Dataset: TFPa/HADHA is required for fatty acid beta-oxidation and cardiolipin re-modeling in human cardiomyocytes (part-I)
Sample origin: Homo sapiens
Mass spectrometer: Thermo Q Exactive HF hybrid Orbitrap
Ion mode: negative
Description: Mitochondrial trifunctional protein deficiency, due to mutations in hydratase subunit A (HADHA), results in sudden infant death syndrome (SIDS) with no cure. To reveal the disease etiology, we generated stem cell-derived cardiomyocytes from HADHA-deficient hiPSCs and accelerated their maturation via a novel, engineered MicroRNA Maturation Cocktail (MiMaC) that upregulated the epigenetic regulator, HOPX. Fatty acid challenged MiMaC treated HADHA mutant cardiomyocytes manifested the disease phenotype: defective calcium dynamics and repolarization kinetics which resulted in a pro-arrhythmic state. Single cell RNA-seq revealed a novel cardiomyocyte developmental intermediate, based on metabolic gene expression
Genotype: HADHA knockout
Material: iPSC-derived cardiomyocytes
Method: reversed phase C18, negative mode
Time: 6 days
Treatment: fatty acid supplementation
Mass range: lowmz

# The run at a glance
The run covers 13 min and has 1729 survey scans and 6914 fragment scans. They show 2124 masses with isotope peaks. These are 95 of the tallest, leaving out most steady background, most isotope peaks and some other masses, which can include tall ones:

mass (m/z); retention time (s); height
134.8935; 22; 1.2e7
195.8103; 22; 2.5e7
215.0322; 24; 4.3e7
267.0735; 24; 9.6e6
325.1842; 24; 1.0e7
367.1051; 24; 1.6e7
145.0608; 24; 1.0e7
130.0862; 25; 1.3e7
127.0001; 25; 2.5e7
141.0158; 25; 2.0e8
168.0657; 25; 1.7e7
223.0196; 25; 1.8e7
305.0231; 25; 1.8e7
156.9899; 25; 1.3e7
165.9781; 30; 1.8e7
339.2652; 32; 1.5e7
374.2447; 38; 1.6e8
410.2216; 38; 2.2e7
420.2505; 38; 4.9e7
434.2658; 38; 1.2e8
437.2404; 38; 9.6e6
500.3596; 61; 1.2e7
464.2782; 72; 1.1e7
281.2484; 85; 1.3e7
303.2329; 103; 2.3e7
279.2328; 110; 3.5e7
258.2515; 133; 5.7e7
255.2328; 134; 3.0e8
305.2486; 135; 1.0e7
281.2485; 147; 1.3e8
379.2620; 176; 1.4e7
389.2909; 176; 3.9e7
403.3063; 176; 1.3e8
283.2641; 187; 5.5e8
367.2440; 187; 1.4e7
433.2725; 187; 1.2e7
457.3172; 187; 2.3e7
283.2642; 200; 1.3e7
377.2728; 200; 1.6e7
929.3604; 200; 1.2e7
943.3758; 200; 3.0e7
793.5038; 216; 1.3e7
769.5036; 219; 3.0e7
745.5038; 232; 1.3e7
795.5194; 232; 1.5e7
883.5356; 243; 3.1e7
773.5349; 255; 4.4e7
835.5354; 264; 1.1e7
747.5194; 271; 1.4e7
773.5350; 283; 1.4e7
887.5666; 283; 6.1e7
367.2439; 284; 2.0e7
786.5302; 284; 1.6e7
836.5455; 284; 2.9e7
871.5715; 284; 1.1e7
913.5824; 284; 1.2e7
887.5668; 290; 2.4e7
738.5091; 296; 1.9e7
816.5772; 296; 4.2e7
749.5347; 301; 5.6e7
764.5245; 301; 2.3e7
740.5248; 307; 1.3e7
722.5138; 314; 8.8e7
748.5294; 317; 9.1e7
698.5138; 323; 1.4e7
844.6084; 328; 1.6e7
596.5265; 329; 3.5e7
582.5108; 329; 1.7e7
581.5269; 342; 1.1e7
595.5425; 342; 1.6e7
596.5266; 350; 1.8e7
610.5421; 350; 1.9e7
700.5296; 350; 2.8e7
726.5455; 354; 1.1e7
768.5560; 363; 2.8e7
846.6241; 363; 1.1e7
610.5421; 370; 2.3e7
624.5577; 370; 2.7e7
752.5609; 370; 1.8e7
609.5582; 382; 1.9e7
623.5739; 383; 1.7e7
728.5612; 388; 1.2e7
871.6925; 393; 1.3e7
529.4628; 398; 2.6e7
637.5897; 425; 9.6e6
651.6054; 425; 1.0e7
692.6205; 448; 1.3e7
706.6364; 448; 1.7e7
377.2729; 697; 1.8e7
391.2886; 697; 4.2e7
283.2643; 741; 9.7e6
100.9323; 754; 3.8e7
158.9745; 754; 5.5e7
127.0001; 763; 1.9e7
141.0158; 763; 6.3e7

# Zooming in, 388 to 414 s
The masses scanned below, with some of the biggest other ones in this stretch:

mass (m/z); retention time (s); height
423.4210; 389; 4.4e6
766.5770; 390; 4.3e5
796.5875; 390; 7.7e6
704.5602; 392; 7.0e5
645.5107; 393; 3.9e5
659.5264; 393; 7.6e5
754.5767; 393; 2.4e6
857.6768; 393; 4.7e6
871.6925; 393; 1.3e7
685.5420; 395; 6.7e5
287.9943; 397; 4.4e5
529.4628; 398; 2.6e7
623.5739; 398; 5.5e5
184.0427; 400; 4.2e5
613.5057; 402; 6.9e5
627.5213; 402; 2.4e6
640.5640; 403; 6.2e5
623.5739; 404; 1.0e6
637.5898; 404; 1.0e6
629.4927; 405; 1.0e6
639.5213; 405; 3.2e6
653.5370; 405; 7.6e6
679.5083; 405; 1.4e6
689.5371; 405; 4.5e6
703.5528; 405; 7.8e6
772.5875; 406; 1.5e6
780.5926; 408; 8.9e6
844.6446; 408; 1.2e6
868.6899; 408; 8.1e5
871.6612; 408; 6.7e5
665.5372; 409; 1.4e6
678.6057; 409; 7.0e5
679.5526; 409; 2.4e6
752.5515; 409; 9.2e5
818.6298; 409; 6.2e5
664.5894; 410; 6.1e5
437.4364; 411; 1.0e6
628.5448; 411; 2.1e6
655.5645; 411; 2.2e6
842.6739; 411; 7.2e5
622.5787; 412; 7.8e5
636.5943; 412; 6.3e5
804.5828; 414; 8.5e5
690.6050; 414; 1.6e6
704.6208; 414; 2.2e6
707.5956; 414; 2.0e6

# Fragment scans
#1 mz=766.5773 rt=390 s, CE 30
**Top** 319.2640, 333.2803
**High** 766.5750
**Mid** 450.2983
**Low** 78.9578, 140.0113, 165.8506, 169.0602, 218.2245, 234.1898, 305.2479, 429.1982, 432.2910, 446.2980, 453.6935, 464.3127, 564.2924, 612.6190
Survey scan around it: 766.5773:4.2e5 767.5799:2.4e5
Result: C44H81NO7P-; most likely C44H82NO7P as [M-H]-. No structure assigned. Likely class: Glycerophospholipids.
Assigned peaks: m/z 766.5750 C44H81NO7P- precursor; m/z 450.2983 C22H45NO6P-; m/z 333.2803 C22H37O2-; m/z 319.2640 C21H35O2-

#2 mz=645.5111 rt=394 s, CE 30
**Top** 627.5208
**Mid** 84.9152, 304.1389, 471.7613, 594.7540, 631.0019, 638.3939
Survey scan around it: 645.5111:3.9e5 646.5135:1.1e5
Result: Reads as inorganic or metal-containing ion.

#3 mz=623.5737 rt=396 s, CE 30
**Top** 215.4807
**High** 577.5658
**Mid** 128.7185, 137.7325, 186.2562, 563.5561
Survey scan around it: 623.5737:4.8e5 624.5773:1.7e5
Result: Composition C38H75N2O4-; not identified further. This scan alone may not settle the call. Much of the strong signal is not assigned to this ion.

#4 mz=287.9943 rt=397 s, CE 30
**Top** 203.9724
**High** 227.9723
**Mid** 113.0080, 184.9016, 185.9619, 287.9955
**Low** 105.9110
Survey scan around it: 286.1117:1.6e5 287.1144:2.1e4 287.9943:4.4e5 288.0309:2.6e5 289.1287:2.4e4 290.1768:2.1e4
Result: Reads as inorganic or metal-containing ion.

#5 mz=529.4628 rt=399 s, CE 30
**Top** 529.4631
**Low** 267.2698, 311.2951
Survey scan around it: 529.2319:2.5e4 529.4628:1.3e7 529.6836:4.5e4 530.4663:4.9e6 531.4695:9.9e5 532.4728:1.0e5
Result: [M-H]- of C35H62O3; probably Irganox 1076, CCCCCCCCCCCCCCCCCCOC(=O)CCc1cc(C(C)(C)C)c(O)c(C(C)(C)C)c1 or a near isomer.
Assigned peaks: m/z 529.4631 C35H61O3- precursor; m/z 311.2951 C20H39O2-; m/z 267.2698 C18H35O-
Structure candidates for C35H62O3 [M-H]-, most likely first: Irganox 1076, CCCCCCCCCCCCCCCCCCOC(=O)CCc1cc(C(C)(C)C)c(O)c(C(C)(C)C)c1 33%; octadecyl 3-(2,3-ditert-butyl-4-hydroxyphenyl)propanoate, CCCCCCCCCCCCCCCCCCOC(=O)CCc1ccc(O)c(C(C)(C)C)c1C(C)(C)C 7%; octadecyl 3-(2,6-ditert-butyl-4-hydroxyphenyl)propanoate, CCCCCCCCCCCCCCCCCCOC(=O)CCc1c(C(C)(C)C)cc(O)cc1C(C)(C)C 6%; CCCCCCCCCCCC(CCCCCC)OC(=O)CCc1cc(C(C)(C)C)c(O)c(C(C)(C)C)c1 4%; octadecyl 3-(2,5-ditert-butyl-4-hydroxyphenyl)propanoate, CCCCCCCCCCCCCCCCCCOC(=O)CCc1cc(C(C)(C)C)c(O)cc1C(C)(C)C 3%; other 47%

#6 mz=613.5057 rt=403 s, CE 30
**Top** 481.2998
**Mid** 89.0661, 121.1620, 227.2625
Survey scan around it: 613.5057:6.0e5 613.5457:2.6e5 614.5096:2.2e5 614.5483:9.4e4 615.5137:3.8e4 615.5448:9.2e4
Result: Tentative composition C36H69O7-. Much of the strong signal is not assigned to this ion.

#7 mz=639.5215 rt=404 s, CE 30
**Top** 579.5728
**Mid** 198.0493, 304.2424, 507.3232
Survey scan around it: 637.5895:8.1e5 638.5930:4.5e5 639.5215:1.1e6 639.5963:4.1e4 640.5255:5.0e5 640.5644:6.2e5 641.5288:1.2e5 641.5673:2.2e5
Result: Reads as inorganic or metal-containing ion. This scan alone may not settle the call.

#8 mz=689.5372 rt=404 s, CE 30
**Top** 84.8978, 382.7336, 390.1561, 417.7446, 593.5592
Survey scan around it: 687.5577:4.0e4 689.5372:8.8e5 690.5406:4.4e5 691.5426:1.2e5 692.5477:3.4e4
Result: Reads as inorganic or metal-containing ion.

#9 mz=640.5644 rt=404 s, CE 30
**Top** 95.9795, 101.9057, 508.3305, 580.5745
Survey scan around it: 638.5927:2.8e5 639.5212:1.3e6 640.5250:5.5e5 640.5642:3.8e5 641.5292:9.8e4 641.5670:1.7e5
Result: Reads as inorganic or metal-containing ion. The spectrum may be mixed.

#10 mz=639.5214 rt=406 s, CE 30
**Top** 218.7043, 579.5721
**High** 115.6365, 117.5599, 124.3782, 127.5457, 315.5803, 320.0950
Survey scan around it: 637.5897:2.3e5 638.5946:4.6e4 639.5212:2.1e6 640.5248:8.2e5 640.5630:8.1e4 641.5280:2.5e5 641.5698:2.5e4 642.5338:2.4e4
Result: Reads as inorganic or metal-containing ion. This scan alone may not settle the call.

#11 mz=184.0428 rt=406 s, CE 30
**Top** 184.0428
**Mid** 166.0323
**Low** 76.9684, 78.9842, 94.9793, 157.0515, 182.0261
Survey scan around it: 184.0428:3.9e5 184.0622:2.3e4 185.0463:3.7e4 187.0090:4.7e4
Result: Mass differences fit H2O to 166.0323.

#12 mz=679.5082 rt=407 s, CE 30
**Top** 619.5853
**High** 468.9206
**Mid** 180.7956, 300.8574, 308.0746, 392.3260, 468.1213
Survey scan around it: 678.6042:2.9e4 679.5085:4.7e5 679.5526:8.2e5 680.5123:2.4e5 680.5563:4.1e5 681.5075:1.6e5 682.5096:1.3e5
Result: Reads as inorganic or metal-containing ion. The spectrum may be mixed.

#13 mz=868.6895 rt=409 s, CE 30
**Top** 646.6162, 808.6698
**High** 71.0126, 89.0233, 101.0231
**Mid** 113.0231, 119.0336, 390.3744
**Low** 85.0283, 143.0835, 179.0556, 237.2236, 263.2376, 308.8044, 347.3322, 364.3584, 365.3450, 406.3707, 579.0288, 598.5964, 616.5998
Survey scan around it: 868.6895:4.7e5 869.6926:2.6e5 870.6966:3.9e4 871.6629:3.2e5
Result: Composition C50H94NO10-; not identified further.

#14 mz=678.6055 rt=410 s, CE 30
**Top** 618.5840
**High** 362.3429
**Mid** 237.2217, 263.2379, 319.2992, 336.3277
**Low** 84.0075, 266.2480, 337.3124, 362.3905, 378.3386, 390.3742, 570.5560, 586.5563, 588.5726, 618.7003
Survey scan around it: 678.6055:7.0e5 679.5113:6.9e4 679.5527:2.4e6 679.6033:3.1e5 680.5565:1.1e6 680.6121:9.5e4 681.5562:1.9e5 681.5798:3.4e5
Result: A weak lead: Cer 40:2;O2, C40H77NO3, [M+CH3COO]-.
Assigned peaks: m/z 618.5840 C40H76NO3- loss of C2H4O2; m/z 588.5726 C39H74NO2- loss of C3H6O3; m/z 390.3742 C26H48NO-; m/z 362.3429 C24H44NO-; m/z 336.3277 C22H42NO-; m/z 263.2379 C18H31O-; m/z 237.2217 C16H29O-

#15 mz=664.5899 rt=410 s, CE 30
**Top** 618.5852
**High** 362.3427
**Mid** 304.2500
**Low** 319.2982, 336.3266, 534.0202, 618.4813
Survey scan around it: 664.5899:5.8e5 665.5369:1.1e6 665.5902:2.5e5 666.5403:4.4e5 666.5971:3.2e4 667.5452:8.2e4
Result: Appears at about the same time as scan 14, and together they fit one molecule, C40H77NO3, as [M+CH3COO]- there and [M+HCOO]- here. That would make the ion C41H78NO5-.

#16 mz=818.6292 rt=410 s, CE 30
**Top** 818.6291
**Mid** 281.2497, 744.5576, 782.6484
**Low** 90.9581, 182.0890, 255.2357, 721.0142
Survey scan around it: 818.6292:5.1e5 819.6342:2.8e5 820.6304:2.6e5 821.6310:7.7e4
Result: Tentative composition C45H89NO9P-.

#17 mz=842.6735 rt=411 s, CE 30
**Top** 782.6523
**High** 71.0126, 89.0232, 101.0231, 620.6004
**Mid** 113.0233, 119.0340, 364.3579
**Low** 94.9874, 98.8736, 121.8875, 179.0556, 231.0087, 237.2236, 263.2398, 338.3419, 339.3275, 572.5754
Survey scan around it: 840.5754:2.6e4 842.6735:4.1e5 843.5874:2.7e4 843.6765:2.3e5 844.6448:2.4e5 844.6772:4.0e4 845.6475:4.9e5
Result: C48H92NO10-; most likely C46H89NO8 as [M+CH3COO]-. No structure assigned.

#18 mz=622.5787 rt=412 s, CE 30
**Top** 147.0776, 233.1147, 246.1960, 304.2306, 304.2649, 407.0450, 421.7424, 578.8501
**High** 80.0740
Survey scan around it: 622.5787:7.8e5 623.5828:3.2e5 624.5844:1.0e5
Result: Tentative composition C39H76NO4-. This scan alone may not settle the call. Much of the strong signal is not assigned to this ion.

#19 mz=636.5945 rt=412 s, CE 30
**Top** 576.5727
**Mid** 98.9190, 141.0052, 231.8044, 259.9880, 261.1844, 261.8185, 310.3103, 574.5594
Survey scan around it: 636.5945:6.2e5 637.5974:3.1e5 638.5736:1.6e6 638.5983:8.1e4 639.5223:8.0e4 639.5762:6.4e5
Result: Tentative composition C40H78NO4-. This scan alone may not settle the call.

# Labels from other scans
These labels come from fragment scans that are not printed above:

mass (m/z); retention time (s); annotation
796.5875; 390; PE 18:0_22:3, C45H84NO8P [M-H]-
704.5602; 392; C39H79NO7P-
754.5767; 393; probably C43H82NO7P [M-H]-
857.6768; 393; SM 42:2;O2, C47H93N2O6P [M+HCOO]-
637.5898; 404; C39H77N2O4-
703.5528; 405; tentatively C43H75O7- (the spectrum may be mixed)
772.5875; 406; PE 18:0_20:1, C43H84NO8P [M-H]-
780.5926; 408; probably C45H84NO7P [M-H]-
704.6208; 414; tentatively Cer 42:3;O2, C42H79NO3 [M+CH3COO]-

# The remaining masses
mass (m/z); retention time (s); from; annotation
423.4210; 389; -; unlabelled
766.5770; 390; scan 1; probably C44H82NO7P [M-H]-
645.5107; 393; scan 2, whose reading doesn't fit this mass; unlabelled
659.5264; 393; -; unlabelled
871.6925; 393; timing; probably [M+CH3COO]- of the molecule that gives 857.6768 (SM 42:2;O2)
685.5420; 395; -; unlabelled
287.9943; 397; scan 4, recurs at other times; probably an inorganic or metal-containing ion (perhaps background, or a peak's tail)
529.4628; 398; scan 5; likely Irganox 1076 or an isomer, C35H62O3 [M-H]-, usually a lab contaminant
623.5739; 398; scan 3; probably C38H75N2O4- (the spectrum may be mixed)
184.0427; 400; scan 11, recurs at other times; unlabelled (perhaps background, or a peak's tail)
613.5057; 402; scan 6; tentatively C36H69O7- (the spectrum may be mixed)
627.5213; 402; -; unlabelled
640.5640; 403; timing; probably [M+NO3]- of the molecule that gives 637.5898 (C37H74N2O2)
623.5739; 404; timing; probably [M+HCOO]- of the molecule that gives 637.5898 (C37H74N2O2)
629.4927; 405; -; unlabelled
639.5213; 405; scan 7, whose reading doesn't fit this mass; unlabelled
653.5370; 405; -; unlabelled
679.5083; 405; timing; probably [M+Cl]- of the molecule that gives 703.5528 (tentatively C41H72O5)
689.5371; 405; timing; probably [M+HCOO]- of the molecule that gives 703.5528 (tentatively C41H72O5)
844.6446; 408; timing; probably [M+Cl]- of the molecule that gives 868.6899 (C48H91NO8)
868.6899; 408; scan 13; probably C50H94NO10-, which with 844.6446 and 871.6612 fits [M+CH3COO]- of C48H91NO8
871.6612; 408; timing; probably [M+NO3]- of the molecule that gives 868.6899 (C48H91NO8)
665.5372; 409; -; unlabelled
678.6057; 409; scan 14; tentatively Cer 40:2;O2, C40H77NO3 [M+CH3COO]-
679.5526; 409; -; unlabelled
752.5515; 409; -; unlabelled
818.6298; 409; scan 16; tentatively C45H89NO9P-
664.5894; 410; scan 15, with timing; probably [M+HCOO]- of the molecule that gives 678.6057 (tentatively Cer 40:2;O2)
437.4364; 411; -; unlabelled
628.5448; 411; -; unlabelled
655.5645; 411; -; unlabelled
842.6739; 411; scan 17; probably C46H89NO8 [M+CH3COO]-
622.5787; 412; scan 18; tentatively C39H76NO4- (the spectrum may be mixed)
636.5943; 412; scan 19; tentatively C40H78NO4-
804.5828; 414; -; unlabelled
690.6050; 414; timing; probably [M+HCOO]- of the molecule that gives 704.6208 (tentatively Cer 42:3;O2)
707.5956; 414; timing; probably [M+NO3]- of the molecule that gives 704.6208 (tentatively Cer 42:3;O2)

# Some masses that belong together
- At 393 s, 2 masses probably come from one molecule, SM 42:2;O2 (C47H93N2O6P): 857.6768 [M+HCOO]- and 871.6925 [M+CH3COO]-.
- At 404 s, 3 masses probably come from one molecule, C37H74N2O2: 637.5898 [M+CH3COO]-, 623.5739 [M+HCOO]- and 640.5640 [M+NO3]-.
- At 405 s, 3 masses probably come from one molecule, C41H72O5: 703.5528 [M+CH3COO]-, 689.5371 [M+HCOO]- and 679.5083 [M+Cl]-.
- At 408 s, 3 masses probably come from one molecule, C48H91NO8: 868.6899 [M+CH3COO]-, 844.6446 [M+Cl]- and 871.6612 [M+NO3]-.
- At 409 s, 2 masses probably come from one molecule, tentatively Cer 40:2;O2 (C40H77NO3): 678.6057 [M+CH3COO]- and 664.5894 [M+HCOO]-.
- At 414 s, 3 masses probably come from one molecule, tentatively Cer 42:3;O2 (C42H79NO3): 704.6208 [M+CH3COO]-, 690.6050 [M+HCOO]- and 707.5956 [M+NO3]-.